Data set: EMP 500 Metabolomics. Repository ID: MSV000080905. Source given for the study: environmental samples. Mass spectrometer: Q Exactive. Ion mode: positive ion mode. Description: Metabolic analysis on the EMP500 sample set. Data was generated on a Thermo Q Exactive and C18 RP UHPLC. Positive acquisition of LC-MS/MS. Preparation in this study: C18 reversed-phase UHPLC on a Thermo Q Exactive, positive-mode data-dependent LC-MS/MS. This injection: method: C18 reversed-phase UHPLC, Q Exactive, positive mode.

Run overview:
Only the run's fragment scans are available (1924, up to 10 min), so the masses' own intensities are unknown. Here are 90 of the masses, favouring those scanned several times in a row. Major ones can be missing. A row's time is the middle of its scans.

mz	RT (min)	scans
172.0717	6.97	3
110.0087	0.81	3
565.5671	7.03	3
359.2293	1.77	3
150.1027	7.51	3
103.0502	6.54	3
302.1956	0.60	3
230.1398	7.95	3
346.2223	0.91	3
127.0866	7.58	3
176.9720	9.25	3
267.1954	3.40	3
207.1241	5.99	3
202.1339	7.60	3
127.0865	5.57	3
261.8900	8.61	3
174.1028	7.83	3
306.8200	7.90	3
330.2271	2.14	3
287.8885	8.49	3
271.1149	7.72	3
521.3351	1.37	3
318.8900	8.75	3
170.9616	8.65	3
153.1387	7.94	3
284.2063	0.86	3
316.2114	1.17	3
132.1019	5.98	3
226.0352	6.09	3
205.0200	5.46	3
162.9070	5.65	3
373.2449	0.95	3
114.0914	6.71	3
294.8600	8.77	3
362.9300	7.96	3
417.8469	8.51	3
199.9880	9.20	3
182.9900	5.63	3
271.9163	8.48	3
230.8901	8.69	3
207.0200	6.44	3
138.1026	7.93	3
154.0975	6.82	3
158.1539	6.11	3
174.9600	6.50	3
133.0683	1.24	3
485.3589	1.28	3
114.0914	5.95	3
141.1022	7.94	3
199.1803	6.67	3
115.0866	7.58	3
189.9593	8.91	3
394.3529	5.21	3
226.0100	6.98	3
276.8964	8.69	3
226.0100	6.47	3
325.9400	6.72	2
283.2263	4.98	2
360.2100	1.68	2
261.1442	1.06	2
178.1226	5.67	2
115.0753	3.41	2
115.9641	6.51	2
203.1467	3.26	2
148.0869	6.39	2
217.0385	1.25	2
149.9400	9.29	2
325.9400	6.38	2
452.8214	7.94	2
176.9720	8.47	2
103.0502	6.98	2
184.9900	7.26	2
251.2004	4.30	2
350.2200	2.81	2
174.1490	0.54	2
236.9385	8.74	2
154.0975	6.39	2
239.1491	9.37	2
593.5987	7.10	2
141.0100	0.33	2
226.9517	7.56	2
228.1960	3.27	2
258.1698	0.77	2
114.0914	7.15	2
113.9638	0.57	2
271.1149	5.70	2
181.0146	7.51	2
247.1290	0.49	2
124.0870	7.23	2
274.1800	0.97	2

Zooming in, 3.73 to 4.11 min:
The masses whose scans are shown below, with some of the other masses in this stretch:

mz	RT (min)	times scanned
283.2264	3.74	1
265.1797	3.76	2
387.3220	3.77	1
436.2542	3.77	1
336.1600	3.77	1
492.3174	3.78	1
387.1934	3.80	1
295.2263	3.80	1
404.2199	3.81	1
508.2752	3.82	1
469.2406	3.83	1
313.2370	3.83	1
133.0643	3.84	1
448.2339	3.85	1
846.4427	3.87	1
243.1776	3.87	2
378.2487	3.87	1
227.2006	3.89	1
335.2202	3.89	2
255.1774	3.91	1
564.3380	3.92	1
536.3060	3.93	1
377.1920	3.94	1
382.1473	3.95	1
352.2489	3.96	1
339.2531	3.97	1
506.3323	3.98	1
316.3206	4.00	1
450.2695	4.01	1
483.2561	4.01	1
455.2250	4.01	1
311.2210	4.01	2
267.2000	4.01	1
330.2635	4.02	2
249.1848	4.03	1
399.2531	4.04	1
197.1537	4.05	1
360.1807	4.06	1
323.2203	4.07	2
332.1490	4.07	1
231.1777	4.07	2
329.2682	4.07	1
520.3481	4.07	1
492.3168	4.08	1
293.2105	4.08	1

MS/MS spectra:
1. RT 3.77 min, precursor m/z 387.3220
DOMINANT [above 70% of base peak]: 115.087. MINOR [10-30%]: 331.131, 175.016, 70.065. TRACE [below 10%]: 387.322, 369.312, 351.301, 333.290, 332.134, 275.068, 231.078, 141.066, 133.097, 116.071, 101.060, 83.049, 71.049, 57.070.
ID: Tentatively 3-hydroxyhexadecanoyl ornithine, CCCCCCCCCCCCCC(O)CC(=O)NC(CCCN)C(=O)O or a related isomer (C21H42N2O4, [M+H]+). Likely class: Carboxylic acids and derivatives.
Peak formulas, by exact mass: 70.065: C4H8N+ | 71.049: C4H7O+ | 83.049: C5H7O+ | 115.087: C5H11N2O+ | 116.071: C5H10NO2+ | 351.301: C21H39N2O2+ (loss of 2 H2O) | 369.312: C21H41N2O3+ (loss of H2O) | 387.322: precursor

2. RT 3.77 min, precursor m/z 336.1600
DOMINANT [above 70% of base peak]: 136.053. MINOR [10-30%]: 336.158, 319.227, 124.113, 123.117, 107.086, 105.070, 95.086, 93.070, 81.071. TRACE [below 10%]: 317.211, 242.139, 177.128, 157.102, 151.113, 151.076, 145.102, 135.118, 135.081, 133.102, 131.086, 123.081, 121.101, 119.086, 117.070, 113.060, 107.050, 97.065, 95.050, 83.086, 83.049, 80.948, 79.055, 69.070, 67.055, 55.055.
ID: Formula candidates: C21H22NO3+, score 0.72. Assuming C21H22NO3+: fragment formulas: 151.113 C10H15O+, 151.076 C9H11O2+, 145.102 C11H13+, 135.118 C10H15+, 135.081 C9H11O+, 133.102 C10H13+, 131.086 C10H11+, 124.113 C8H14N+, 123.117 C9H15+, 123.081 C8H11O+, 119.086 C9H11+, 117.070 C9H9+, 113.060 C6H9O2+, 107.086 C8H11+, 107.050 C7H7O+, 105.070 C8H9+, 97.065 C6H9O+, 95.086 C7H11+, 95.050 C6H7O+, 93.070 C7H9+, 83.086 C6H11+, 83.049 C5H7O+, 81.071 C6H9+, 79.055 C6H7+, 69.070 C5H9+, 67.055 C5H7+. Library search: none.

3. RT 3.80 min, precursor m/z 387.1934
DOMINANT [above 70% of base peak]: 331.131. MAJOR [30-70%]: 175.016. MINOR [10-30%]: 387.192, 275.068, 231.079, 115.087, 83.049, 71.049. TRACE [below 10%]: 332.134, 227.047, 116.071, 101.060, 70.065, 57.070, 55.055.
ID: Tentative composition C21H27N2O5+.
Peak formulas, by exact mass: 57.070: C4H9+ | 70.065: C4H8N+ | 71.049: C4H7O+ | 83.049: C5H7O+ | 101.060: C5H9O2+ | 115.087: C5H11N2O+ | 275.068: C13H11N2O5+ (loss of C8H16) | 331.131: C17H19N2O5+ (loss of C4H8) | 387.192: precursor

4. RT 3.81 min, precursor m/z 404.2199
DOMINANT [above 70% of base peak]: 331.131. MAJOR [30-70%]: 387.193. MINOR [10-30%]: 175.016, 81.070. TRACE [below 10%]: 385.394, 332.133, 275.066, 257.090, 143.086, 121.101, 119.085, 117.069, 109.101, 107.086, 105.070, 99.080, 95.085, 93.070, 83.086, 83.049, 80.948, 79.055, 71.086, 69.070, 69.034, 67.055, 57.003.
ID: Reads as metal adduct ion.

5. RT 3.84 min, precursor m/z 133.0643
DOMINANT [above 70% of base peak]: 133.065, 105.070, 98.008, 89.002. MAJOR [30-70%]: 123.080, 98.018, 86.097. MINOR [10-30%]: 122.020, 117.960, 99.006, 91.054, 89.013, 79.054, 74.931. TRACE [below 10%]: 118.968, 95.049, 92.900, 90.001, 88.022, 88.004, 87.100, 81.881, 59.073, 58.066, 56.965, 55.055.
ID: Precursor loses CO to 105.070, C2H2O to 91.054. Fragments with one fitting formula: 105.070 C8H9+, 91.054 C7H7+, 86.097 C5H12N+, 79.054 C6H7+, 55.055 C4H7+. Possible markers: 91.054 (benzyl or tropylium), 86.097 (leucine or isoleucine immonium). No formula scored well. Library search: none.

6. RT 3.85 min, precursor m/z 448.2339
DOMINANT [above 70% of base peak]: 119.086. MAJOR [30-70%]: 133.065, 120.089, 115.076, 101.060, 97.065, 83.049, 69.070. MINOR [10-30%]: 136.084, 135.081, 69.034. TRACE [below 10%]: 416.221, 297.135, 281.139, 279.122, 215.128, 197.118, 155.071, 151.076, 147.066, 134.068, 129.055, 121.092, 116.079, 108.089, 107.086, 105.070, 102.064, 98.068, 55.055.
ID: Ion C24H34NO7+, likely [M+NH4]+ of C24H30O7; structure open. A better scan would help confirm this.
Peak formulas, by exact mass: 55.055: C4H7+ | 69.034: C4H5O+ | 69.070: C5H9+ | 83.049: C5H7O+ | 97.065: C6H9O+ | 101.060: C5H9O2+ | 107.086: C8H11+ | 115.076: C6H11O2+ | 119.086: C9H11+ | 129.055: C6H9O3+ | 133.065: C9H9O+ | 135.081: C9H11O+ | 155.071: C8H11O3+ | 197.118: C11H17O3+ | 215.128: C11H19O4+ | 297.135: C15H21O6+ (loss of C9H13NO)

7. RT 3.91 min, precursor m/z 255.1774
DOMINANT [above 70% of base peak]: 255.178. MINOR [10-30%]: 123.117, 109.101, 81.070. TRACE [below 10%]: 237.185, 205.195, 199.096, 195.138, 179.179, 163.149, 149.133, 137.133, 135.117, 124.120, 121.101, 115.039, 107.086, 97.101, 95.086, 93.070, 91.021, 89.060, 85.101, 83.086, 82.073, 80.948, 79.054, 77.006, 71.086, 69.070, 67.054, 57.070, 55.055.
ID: Tentative composition C15H27OS+.
Peak formulas, by exact mass: 57.070: C4H9+ (loss of C11H18OS) | 67.054: C5H7+ (loss of C10H20OS) | 69.070: C5H9+ (loss of C10H18OS) | 77.006: C2H5OS+ (loss of C13H22) | 81.070: C6H9+ (loss of C9H18OS) | 83.086: C6H11+ (loss of C9H16OS) | 91.021: C3H7OS+ (loss of C12H20) | 93.070: C7H9+ (loss of C8H18OS) | 95.086: C7H11+ (loss of C8H16OS) | 97.101: C7H13+ (loss of C8H14OS) | 107.086: C8H11+ (loss of C7H16OS) | 109.101: C8H13+ (loss of C7H14OS) | 121.101: C9H13+ (loss of C6H14OS) | 123.117: C9H15+ (loss of C6H12OS) | 135.117: C10H15+ (loss of C5H12OS) | 149.133: C11H17+ (loss of C4H10OS) | 163.149: C12H19+ (loss of C3H8OS) | 179.179: C13H23+ (loss of C2H4OS) | 205.195: C15H25+ (loss of H2OS) | 255.178: precursor

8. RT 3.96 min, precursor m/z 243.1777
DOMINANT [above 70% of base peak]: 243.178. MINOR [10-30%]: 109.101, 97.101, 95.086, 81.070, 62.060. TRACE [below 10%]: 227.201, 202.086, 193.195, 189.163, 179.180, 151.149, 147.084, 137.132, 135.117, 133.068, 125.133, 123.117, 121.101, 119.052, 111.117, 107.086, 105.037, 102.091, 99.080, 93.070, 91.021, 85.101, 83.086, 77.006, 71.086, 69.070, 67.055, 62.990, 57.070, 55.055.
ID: Ion C14H27OS+, likely [M+H]+ of C14H26OS; structure open. A better scan would help confirm this.
Peak formulas, by exact mass: 55.055: C4H7+ (loss of C10H20OS) | 57.070: C4H9+ (loss of C10H18OS) | 62.990: CH3OS+ (loss of C13H24) | 67.055: C5H7+ (loss of C9H20OS) | 69.070: C5H9+ (loss of C9H18OS) | 71.086: C5H11+ (loss of C9H16OS) | 77.006: C2H5OS+ (loss of C12H22) | 81.070: C6H9+ (loss of C8H18OS) | 83.086: C6H11+ (loss of C8H16OS) | 85.101: C6H13+ (loss of C8H14OS) | 91.021: C3H7OS+ (loss of C11H20) | 93.070: C7H9+ | 95.086: C7H11+ (loss of C7H16OS) | 97.101: C7H13+ (loss of C7H14OS) | 99.080: C6H11O+ (loss of C8H16S) | 105.037: C4H9OS+ (loss of C10H18) | 107.086: C8H11+ | 109.101: C8H13+ (loss of C6H14OS) | 111.117: C8H15+ (loss of C6H12OS) | 119.052: C5H11OS+ (loss of C9H16) | 121.101: C9H13+ | 123.117: C9H15+ (loss of C5H12OS) | 125.133: C9H17+ (loss of C5H10OS) | 133.068: C6H13OS+ (loss of C8H14) | 135.117: C10H15+ | 137.132: C10H17+ (loss of C4H10OS) | 151.149: C11H19+ (loss of C3H8OS) | 193.195: C14H25+ (loss of H2OS) | 243.178: precursor

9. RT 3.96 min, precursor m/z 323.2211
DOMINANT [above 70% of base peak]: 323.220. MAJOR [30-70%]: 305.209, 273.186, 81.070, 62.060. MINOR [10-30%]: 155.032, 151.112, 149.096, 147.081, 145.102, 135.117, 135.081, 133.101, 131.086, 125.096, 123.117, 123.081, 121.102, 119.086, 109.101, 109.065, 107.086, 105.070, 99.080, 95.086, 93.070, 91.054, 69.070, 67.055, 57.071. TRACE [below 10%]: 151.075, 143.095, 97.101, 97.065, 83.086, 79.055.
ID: Ion C19H31O4+, likely [M+H]+ of C19H30O4; structure open.
Structure candidates for C19H30O4 [M+H]+, most likely first: Rapanone, CCCCCCCCCCCCCC1=C(O)C(=O)C=C(O)C1=O 0.17 | other 0.83
Peak formulas, by exact mass: 57.071: C4H9+ | 67.055: C5H7+ | 69.070: C5H9+ | 79.055: C6H7+ | 81.070: C6H9+ | 83.086: C6H11+ | 91.054: C7H7+ | 93.070: C7H9+ | 95.086: C7H11+ | 97.065: C6H9O+ | 97.101: C7H13+ | 99.080: C6H11O+ | 105.070: C8H9+ | 107.086: C8H11+ | 109.065: C7H9O+ | 109.101: C8H13+ | 119.086: C9H11+ | 121.102: C9H13+ | 123.081: C8H11O+ | 123.117: C9H15+ | 125.096: C8H13O+ (loss of C11H18O3) | 131.086: C10H11+ (loss of C9H20O4) | 133.101: C10H13+ (loss of C9H18O4) | 135.081: C9H11O+ (loss of C10H20O3) | 135.117: C10H15+ (loss of C9H16O4) | 145.102: C11H13+ (loss of C8H18O4) | 147.081: C10H11O+ (loss of C9H20O3) | 149.096: C10H13O+ (loss of C9H18O3) | 151.075: C9H11O2+ (loss of C10H20O2) | 151.112: C10H15O+ (loss of C9H16O3) | 273.186: C18H25O2+ | 323.220: precursor

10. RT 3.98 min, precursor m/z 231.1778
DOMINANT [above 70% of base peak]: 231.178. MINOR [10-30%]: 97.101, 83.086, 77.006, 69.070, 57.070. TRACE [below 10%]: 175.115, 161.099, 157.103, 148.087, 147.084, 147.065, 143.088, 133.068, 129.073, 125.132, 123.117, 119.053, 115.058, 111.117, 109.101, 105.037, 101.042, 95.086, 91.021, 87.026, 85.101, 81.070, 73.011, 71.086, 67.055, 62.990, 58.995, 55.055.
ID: Ion C13H27OS+, likely [M+H]+ of C13H26OS; structure open.
Structure candidates for C13H26OS [M+H]+, most likely first: 1-sulfinyltridecane, CCCCCCCCCCCCC=S=O 0.11 | other 0.89
Peak formulas, by exact mass: 55.055: C4H7+ (loss of C9H20OS) | 57.070: C4H9+ (loss of C9H18OS) | 62.990: CH3OS+ (loss of C12H24) | 67.055: C5H7+ | 69.070: C5H9+ (loss of C8H18OS) | 71.086: C5H11+ (loss of C8H16OS) | 73.011: C3H5S+ (loss of C10H22O) | 77.006: C2H5OS+ (loss of C11H22) | 81.070: C6H9+ | 83.086: C6H11+ (loss of C7H16OS) | 85.101: C6H13+ (loss of C7H14OS) | 87.026: C4H7S+ (loss of C9H20O) | 91.021: C3H7OS+ (loss of C10H20) | 95.086: C7H11+ | 97.101: C7H13+ (loss of C6H14OS) | 101.042: C5H9S+ (loss of C8H18O) | 105.037: C4H9OS+ (loss of C9H18) | 109.101: C8H13+ | 111.117: C8H15+ (loss of C5H12OS) | 115.058: C6H11S+ (loss of C7H16O) | 119.053: C5H11OS+ (loss of C8H16) | 123.117: C9H15+ | 125.132: C9H17+ (loss of C4H10OS) | 129.073: C7H13S+ (loss of C6H14O) | 133.068: C6H13OS+ (loss of C7H14) | 147.084: C7H15OS+ (loss of C6H12) | 161.099: C8H17OS+ (loss of C5H10) | 175.115: C9H19OS+ (loss of C4H8) | 231.178: precursor

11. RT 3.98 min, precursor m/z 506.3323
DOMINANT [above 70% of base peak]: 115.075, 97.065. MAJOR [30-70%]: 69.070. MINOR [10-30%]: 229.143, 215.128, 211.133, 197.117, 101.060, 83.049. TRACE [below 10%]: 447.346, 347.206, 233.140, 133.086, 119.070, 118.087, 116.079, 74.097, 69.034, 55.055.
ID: Tentative composition C25H48NO9+. A better scan would help confirm this.
Peak formulas, by exact mass: 55.055: C4H7+ | 69.034: C4H5O+ | 69.070: C5H9+ | 83.049: C5H7O+ | 97.065: C6H9O+ | 101.060: C5H9O2+ | 115.075: C6H11O2+ | 118.087: C5H12NO2+ | 119.070: C5H11O3+ | 197.117: C11H17O3+ | 211.133: C12H19O3+ | 215.128: C11H19O4+ | 229.143: C12H21O4+ | 233.140: C11H21O5+

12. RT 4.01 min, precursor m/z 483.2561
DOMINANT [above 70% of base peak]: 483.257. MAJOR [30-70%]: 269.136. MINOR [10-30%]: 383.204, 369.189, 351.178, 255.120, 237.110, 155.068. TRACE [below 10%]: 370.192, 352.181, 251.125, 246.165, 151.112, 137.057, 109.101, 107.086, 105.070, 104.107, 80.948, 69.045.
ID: Ion C23H40NaO9+, likely [M+Na]+ of C23H40O9; structure open. A better scan would help confirm this.
Peak formulas, by exact mass: 109.101: C8H13+ | 155.068: C6H12NaO3+ | 237.110: C11H18NaO4+ | 251.125: C12H20NaO4+ | 255.120: C11H20NaO5+ | 269.136: C12H22NaO5+ | 351.178: C17H28NaO6+ (loss of C6H12O3) | 483.257: precursor

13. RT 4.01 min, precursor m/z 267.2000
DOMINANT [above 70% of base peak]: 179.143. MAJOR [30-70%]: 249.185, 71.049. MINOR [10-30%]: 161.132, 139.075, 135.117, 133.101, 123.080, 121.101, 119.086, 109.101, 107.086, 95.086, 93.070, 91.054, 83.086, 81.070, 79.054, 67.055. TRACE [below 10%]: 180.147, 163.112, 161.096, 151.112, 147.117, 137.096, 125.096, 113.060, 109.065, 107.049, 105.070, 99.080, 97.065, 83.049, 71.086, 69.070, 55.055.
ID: Fragments with one fitting formula: 67.055 C5H7+, 55.055 C4H7+. No formula scored well. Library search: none.

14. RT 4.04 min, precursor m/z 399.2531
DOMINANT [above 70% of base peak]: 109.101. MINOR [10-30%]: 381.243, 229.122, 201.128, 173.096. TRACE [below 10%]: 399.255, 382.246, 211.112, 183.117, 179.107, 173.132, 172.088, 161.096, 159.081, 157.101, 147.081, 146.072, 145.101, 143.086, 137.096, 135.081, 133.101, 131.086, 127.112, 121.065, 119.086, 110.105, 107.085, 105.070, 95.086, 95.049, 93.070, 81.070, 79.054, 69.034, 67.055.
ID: The ion is C25H35O4+. Likely class: Prenol lipids.
Peak formulas, by exact mass: 67.055: C5H7+ | 95.049: C6H7O+ | 109.101: C8H13+ | 119.086: C9H11+ | 137.096: C9H13O+ | 145.101: C11H13+ | 147.081: C10H11O+ | 159.081: C11H11O+ | 173.096: C12H13O+ | 173.132: C13H17+ | 183.117: C14H15+ | 201.128: C14H17O+ (loss of C11H18O3) | 211.112: C15H15O+ (loss of C10H20O3) | 229.122: C15H17O2+ (loss of C10H18O2) | 381.243: C25H33O3+ (loss of H2O) | 399.255: precursor

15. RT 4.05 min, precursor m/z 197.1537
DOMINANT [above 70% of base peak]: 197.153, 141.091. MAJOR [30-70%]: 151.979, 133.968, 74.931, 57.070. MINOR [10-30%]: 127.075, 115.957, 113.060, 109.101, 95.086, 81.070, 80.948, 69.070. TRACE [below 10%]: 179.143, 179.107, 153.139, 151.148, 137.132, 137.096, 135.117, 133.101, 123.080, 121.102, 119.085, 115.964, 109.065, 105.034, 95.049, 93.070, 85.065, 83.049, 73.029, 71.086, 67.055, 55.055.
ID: Ion C12H21O2+, likely [M+H]+ of C12H20O2; structure open.
Peak formulas, by exact mass: 57.070: C4H9+ (loss of C8H12O2) | 69.070: C5H9+ (loss of C7H12O2) | 81.070: C6H9+ (loss of C6H12O2) | 83.049: C5H7O+ (loss of C7H14O) | 85.065: C5H9O+ (loss of C7H12O) | 95.086: C7H11+ (loss of C5H10O2) | 109.101: C8H13+ (loss of C4H8O2) | 113.060: C6H9O2+ (loss of C6H12) | 119.085: C9H11+ | 121.102: C9H13+ (loss of C3H8O2) | 123.080: C8H11O+ (loss of C4H10O) | 127.075: C7H11O2+ (loss of C5H10) | 133.101: C10H13+ | 137.096: C9H13O+ (loss of C3H8O) | 141.091: C8H13O2+ (loss of C4H8) | 151.148: C11H19+ (loss of CH2O2) | 179.143: C12H19O+ (loss of H2O) | 197.153: precursor

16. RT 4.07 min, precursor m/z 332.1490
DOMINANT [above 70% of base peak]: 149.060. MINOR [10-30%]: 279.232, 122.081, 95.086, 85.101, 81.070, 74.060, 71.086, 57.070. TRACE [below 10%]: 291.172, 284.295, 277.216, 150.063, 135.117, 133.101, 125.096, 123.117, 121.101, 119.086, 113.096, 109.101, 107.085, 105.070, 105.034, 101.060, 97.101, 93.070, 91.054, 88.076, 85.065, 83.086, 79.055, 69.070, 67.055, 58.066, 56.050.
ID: The ion is C18H22NO5+.
Peak formulas, by exact mass: 57.070: C4H9+ | 67.055: C5H7+ | 69.070: C5H9+ | 71.086: C5H11+ | 81.070: C6H9+ | 85.101: C6H13+ | 91.054: C7H7+ | 93.070: C7H9+ | 95.086: C7H11+ | 105.034: C7H5O+ | 107.085: C8H11+ | 109.101: C8H13+ | 113.096: C7H13O+ | 121.101: C9H13+ | 135.117: C10H15+ (loss of C8H7NO5) | 149.060: C9H9O2+ (loss of C9H13NO3)

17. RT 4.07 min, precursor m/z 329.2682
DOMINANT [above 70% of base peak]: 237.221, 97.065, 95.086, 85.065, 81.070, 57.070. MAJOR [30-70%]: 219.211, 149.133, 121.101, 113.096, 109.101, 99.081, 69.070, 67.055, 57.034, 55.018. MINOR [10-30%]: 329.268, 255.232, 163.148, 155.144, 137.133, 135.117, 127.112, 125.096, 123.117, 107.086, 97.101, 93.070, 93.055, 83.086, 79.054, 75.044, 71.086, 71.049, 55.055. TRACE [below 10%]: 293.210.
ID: Ion C19H37O4+, likely [M+H]+ of C19H36O4; structure open. Likely class: Glycerolipids.
Peak formulas, by exact mass: 55.018: C3H3O+ | 55.055: C4H7+ | 57.034: C3H5O+ | 57.070: C4H9+ | 67.055: C5H7+ | 69.070: C5H9+ | 71.049: C4H7O+ | 71.086: C5H11+ | 75.044: C3H7O2+ | 79.054: C6H7+ | 81.070: C6H9+ | 83.086: C6H11+ | 85.065: C5H9O+ | 93.055: C3H9O3+ | 93.070: C7H9+ | 95.086: C7H11+ | 97.065: C6H9O+ | 97.101: C7H13+ | 99.081: C6H11O+ | 107.086: C8H11+ | 109.101: C8H13+ | 113.096: C7H13O+ | 121.101: C9H13+ | 123.117: C9H15+ | 125.096: C8H13O+ | 127.112: C8H15O+ | 135.117: C10H15+ | 137.133: C10H17+ (loss of C9H20O4) | 149.133: C11H17+ | 155.144: C10H19O+ (loss of C9H18O3) | 163.148: C12H19+ | 219.211: C16H27+ | 237.221: C16H29O+ (loss of C3H8O3) | 255.232: C16H31O2+ (loss of C3H6O2) | 329.268: precursor

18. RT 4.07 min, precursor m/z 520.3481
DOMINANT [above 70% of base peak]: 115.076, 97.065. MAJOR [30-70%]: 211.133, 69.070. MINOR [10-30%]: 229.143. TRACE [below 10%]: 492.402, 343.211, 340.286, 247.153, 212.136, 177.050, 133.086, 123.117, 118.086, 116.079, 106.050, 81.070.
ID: Formula candidates: C26H50NO9+, score 0.50. Assuming C26H50NO9+: fragments: 229.143 C12H21O4+, 211.133 C12H19O3+, 133.086 C6H13O3+, 115.076 C6H11O2+, 97.065 C6H9O+, 69.070 C5H9+. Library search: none.

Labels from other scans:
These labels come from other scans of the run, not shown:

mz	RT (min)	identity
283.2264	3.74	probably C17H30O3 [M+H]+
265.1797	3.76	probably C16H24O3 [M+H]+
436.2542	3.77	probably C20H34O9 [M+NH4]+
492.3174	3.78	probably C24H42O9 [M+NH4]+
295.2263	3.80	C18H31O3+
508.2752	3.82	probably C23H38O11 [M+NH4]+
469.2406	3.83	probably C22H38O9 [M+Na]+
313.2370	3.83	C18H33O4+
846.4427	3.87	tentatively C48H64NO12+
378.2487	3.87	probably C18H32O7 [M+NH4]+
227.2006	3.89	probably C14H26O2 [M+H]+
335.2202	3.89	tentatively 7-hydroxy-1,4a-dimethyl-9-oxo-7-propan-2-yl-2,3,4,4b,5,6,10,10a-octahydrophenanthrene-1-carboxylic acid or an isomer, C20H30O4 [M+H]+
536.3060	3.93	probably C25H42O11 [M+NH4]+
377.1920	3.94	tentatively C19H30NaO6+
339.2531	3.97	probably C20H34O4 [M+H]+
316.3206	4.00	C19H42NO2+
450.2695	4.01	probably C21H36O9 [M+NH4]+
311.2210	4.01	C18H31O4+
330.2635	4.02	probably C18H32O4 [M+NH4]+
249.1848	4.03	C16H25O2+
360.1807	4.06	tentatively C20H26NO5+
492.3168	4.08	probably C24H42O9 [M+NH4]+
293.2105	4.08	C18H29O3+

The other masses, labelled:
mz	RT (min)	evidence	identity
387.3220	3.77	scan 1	tentatively 3-hydroxyhexadecanoyl ornithine or an isomer, C21H42N2O4 [M+H]+
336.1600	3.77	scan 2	not assigned
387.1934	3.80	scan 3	tentatively C21H27N2O5+
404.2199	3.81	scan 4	probably a metal adduct ion
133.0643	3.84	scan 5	not assigned
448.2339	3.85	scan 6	probably C24H30O7 [M+NH4]+
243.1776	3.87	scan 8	probably C14H26OS [M+H]+
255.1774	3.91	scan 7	tentatively C15H27OS+
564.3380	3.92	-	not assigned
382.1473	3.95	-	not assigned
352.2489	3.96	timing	probably [M+NH4]+ of the molecule that gives 335.2202 (C20H30O4)
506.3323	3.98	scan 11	tentatively C25H48NO9+
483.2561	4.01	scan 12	probably C23H40O9 [M+Na]+
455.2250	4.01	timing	probably [M+Na]+ of the molecule that gives 450.2695 (C21H36O9)
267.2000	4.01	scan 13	not assigned
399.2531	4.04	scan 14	C25H35O4+
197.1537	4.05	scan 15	probably C12H20O2 [M+H]+
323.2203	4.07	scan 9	probably C19H30O4 [M+H]+
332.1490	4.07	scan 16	C18H22NO5+
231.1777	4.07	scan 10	probably C13H26OS [M+H]+
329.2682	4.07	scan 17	probably C19H36O4 [M+H]+
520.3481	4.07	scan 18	not assigned

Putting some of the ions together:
- At 3.89 min, 2 masses probably come from one molecule, tentatively 7-hydroxy-1,4a-dimethyl-9-oxo-7-propan-2-yl-2,3,4,4b,5,6,10,10a-octahydrophenanthrene-1-carboxylic acid or an isomer (C20H30O4): 335.2202 [M+H]+ and 352.2489 [M+NH4]+.
- At 4.01 min, 2 masses probably come from one molecule, C21H36O9: 450.2695 [M+NH4]+ and 455.2250 [M+Na]+.